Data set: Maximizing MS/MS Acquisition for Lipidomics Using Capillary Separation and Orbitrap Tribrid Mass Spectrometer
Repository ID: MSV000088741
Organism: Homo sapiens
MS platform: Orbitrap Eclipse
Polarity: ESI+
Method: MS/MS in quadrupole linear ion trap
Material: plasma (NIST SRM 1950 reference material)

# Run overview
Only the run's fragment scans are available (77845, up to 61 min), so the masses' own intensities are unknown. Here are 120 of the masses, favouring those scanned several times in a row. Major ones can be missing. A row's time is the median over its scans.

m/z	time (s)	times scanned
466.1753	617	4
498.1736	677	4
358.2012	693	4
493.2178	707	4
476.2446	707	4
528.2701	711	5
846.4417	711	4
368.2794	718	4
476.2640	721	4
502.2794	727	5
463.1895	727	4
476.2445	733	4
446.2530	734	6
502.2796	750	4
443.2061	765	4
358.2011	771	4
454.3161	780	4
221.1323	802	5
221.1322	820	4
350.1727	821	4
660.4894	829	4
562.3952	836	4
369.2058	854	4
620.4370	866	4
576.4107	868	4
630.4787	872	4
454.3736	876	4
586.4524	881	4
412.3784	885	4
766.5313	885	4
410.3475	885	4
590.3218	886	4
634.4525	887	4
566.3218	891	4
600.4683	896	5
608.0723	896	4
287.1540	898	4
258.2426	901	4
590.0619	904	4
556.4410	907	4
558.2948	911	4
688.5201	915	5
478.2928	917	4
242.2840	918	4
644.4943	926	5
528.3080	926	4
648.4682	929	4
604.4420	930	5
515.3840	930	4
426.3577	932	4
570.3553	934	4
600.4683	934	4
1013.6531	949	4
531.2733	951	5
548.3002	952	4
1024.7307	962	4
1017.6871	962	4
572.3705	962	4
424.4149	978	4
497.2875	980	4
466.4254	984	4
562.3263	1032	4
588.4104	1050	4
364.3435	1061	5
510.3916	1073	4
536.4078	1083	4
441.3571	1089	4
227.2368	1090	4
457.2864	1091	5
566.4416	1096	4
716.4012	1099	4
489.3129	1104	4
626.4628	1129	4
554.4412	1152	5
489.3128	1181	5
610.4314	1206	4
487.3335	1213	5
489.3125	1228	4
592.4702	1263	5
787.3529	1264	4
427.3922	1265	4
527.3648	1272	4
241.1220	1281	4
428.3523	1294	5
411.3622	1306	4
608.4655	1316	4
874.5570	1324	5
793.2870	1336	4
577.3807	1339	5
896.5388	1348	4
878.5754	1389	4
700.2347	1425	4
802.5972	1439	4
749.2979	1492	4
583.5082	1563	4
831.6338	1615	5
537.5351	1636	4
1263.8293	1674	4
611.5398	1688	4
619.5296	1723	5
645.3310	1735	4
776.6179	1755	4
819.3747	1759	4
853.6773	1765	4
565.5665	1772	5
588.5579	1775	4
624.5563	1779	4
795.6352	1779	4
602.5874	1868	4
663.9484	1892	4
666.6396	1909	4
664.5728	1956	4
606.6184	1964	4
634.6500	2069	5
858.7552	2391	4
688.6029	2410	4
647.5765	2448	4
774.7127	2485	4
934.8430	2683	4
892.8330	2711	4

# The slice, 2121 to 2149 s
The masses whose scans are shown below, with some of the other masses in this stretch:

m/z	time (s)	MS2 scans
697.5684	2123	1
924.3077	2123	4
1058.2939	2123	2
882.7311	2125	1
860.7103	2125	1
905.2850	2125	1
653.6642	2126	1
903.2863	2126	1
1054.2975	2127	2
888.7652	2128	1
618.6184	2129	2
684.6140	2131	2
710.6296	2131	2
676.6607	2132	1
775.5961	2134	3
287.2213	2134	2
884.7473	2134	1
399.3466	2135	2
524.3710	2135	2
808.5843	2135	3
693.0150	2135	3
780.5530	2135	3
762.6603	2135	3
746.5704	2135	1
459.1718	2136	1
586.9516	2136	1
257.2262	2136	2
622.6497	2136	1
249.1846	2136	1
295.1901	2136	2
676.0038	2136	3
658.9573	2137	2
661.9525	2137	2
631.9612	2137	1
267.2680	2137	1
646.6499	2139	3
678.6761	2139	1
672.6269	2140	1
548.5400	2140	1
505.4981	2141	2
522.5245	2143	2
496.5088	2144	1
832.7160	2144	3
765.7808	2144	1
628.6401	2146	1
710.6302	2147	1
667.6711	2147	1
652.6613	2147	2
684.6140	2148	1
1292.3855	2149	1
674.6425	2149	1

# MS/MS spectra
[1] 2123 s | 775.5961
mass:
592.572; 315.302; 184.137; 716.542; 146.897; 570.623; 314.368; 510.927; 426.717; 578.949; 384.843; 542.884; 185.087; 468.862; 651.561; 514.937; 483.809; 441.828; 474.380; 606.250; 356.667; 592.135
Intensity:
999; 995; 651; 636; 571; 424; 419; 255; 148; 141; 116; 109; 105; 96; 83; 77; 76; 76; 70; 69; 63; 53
Best ion formula, uncertain: C42H84N2O8P+.

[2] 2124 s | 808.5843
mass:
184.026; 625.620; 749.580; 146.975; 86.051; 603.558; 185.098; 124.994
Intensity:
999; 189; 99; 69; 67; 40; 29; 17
Best ion formula, uncertain: C46H83NO8P+. Much of the strong signal is not assigned to this ion.

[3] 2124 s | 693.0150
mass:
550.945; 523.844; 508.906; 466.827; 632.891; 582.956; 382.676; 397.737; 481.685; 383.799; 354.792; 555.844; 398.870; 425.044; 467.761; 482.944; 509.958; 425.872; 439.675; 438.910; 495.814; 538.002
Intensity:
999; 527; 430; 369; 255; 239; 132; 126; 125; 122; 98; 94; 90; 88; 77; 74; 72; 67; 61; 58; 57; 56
Reads as inorganic or metal-containing ion. (p = 0.65)

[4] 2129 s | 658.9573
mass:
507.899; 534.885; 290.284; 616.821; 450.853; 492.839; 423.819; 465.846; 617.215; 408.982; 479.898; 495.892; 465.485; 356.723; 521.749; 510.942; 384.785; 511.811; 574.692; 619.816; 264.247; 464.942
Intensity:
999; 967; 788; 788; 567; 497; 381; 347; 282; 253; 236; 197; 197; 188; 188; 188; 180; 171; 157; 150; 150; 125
Reads as inorganic or metal-containing ion. (p = 0.65)

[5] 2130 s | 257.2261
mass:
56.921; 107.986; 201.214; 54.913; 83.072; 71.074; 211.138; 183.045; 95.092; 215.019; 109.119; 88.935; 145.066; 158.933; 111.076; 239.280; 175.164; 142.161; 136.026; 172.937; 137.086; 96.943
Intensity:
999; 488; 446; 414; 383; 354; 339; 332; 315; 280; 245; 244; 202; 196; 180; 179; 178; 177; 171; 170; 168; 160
No formula scored well. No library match.

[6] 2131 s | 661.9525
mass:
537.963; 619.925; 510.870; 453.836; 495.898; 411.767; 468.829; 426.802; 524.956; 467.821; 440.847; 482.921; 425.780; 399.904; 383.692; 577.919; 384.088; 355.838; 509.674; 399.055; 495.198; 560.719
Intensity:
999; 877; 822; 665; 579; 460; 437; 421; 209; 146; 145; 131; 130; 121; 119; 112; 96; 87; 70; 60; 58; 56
Reads as inorganic or metal-containing ion. (p = 0.65)

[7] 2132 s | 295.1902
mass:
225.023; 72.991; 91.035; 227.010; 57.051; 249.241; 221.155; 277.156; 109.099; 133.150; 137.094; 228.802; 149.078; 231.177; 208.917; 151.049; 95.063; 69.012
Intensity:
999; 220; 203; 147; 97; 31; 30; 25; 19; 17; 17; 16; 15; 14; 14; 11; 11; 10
Reads as siloxane background ion. A better scan would help confirm this. (p = 0.93)

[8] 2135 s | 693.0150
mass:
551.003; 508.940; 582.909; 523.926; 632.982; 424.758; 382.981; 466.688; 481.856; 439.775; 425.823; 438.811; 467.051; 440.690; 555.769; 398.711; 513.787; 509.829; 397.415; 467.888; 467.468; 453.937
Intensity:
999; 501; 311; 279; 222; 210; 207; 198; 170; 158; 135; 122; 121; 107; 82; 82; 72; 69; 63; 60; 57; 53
Reads as inorganic or metal-containing ion. (p = 0.65)

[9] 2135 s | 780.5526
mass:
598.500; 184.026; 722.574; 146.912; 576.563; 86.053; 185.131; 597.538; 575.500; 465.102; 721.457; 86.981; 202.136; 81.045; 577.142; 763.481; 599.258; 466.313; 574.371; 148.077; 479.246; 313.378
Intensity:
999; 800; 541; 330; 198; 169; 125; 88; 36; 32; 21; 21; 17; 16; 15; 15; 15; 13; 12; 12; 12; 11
Best ion formula, uncertain: C44H79NO8P+. A better scan would help confirm this.

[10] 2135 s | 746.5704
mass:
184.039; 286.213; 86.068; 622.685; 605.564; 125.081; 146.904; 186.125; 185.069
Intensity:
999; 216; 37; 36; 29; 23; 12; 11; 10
Best ion formula, uncertain: C41H81NO8P+. (p = 0.70).
Assigned peaks: 184.039: C11H6NO2+

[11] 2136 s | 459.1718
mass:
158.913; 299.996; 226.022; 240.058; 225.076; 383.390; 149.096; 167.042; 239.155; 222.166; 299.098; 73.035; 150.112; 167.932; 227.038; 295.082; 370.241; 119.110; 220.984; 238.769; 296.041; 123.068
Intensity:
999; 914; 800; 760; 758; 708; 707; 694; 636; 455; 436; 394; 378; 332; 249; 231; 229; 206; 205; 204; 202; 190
No formula scored well. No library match.

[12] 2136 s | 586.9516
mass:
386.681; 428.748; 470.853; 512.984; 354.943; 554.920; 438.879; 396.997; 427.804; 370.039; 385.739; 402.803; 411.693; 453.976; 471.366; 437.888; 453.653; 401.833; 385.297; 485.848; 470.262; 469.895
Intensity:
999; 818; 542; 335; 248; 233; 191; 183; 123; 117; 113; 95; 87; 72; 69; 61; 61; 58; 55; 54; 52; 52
Reads as inorganic or metal-containing ion. (p = 0.65)

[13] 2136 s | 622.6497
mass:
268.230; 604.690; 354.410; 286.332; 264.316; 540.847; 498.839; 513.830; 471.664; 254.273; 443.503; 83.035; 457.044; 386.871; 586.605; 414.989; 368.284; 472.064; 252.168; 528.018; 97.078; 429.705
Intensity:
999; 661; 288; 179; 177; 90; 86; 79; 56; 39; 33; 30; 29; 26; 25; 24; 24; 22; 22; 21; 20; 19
Composition C41H84NO2+; not identified further. A better scan would help confirm this. Much of the strong signal is not assigned to this ion.

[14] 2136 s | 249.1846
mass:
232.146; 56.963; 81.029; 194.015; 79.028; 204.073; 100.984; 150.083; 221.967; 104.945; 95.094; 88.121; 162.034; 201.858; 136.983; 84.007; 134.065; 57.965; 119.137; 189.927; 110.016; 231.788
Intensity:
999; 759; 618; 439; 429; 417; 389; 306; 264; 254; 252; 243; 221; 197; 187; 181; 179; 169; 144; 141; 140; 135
No formula scored well. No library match.

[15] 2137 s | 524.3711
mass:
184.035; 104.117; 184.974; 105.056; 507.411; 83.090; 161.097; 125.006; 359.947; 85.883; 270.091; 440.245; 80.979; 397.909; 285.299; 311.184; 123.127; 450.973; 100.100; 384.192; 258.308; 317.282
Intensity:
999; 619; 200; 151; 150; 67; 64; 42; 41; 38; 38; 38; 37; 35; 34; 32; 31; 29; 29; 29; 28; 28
Best ion formula, uncertain: C26H55NO7P+. A better scan would help confirm this.

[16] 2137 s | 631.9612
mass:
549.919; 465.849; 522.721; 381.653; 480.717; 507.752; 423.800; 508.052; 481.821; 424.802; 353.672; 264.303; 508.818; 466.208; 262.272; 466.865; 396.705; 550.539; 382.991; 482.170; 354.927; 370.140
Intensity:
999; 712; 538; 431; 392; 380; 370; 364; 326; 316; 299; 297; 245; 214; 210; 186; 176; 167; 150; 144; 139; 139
Reads as inorganic or metal-containing ion. (p = 0.65)

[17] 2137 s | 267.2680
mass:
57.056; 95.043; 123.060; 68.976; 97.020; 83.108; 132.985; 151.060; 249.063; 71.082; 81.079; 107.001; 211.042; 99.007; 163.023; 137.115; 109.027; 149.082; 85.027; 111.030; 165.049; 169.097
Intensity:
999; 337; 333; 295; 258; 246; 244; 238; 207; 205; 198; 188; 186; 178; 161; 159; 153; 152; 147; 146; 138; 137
No formula scored well. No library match.

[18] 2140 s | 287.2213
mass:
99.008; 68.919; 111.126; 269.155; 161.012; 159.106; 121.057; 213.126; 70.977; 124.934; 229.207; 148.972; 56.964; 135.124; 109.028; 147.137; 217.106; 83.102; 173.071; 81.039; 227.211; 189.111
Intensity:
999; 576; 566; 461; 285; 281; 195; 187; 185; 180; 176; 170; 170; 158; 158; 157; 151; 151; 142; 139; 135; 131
No formula scored well. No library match.

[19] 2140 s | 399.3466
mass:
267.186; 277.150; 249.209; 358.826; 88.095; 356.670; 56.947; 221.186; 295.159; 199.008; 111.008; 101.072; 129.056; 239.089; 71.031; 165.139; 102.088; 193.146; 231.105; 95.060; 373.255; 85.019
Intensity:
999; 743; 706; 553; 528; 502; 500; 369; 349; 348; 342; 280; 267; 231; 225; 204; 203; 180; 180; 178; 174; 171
Best ion formula, uncertain: C24H47O4+. A better scan would help confirm this. Much of the strong signal is not assigned to this ion.

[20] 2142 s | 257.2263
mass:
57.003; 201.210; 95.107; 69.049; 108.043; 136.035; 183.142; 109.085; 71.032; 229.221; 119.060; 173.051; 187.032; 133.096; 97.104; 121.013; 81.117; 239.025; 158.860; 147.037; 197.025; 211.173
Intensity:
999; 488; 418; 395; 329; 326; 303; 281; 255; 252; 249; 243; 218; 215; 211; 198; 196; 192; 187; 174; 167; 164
No formula scored well. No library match.

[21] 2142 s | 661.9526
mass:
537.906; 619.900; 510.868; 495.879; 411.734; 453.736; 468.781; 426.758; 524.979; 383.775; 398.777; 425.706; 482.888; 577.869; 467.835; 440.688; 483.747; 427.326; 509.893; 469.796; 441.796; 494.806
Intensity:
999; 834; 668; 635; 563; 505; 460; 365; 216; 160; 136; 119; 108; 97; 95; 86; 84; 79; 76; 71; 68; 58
Reads as inorganic or metal-containing ion. (p = 0.65)

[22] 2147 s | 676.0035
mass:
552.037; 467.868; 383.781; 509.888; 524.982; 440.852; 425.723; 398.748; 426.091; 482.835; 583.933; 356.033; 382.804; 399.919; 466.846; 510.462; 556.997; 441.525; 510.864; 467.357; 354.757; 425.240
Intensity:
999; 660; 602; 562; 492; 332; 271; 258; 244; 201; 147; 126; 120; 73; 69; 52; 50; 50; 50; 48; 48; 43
Reads as inorganic or metal-containing ion. (p = 0.65)

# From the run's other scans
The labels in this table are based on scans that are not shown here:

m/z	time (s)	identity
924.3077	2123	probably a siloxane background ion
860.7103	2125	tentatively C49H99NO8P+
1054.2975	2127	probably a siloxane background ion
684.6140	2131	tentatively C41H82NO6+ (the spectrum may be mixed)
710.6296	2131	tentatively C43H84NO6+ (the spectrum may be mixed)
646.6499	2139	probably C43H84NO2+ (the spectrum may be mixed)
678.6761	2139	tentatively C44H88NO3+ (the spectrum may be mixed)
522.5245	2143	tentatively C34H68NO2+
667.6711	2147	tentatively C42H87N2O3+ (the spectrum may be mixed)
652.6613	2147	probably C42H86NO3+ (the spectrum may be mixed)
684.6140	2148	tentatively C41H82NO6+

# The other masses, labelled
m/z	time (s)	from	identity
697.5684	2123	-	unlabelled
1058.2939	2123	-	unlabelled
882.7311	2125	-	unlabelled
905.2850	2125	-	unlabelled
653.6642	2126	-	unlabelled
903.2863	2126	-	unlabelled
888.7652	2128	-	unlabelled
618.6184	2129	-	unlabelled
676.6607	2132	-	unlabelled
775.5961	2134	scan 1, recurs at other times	tentatively C42H84N2O8P+ (perhaps background, or a peak's tail)
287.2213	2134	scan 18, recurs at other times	unlabelled (perhaps background, or a peak's tail)
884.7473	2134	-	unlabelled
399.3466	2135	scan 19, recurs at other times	tentatively C24H47O4+ (the spectrum may be mixed) (perhaps background, or a peak's tail)
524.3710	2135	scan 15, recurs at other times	tentatively C26H55NO7P+ (perhaps background, or a peak's tail)
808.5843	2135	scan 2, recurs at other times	tentatively C46H83NO8P+ (the spectrum may be mixed) (perhaps background, or a peak's tail)
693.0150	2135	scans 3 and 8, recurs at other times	probably an inorganic or metal-containing ion (perhaps background, or a peak's tail)
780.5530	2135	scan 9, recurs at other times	tentatively C44H79NO8P+ (perhaps background, or a peak's tail)
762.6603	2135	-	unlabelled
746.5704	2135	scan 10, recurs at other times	tentatively C41H81NO8P+ (perhaps background, or a peak's tail)
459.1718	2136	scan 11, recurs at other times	unlabelled (perhaps background, or a peak's tail)
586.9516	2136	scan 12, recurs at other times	probably an inorganic or metal-containing ion (perhaps background, or a peak's tail)
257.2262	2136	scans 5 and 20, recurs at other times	unlabelled (perhaps background, or a peak's tail)
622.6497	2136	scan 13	probably C41H84NO2+ (the spectrum may be mixed)
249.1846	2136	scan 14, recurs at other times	unlabelled (perhaps background, or a peak's tail)
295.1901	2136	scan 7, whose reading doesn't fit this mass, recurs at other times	unlabelled (perhaps background, or a peak's tail)
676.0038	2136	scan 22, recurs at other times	probably an inorganic or metal-containing ion (perhaps background, or a peak's tail)
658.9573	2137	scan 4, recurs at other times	probably an inorganic or metal-containing ion (perhaps background, or a peak's tail)
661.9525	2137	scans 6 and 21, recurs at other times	probably an inorganic or metal-containing ion (perhaps background, or a peak's tail)
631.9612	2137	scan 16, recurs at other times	probably an inorganic or metal-containing ion (perhaps background, or a peak's tail)
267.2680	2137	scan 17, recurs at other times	unlabelled (perhaps background, or a peak's tail)
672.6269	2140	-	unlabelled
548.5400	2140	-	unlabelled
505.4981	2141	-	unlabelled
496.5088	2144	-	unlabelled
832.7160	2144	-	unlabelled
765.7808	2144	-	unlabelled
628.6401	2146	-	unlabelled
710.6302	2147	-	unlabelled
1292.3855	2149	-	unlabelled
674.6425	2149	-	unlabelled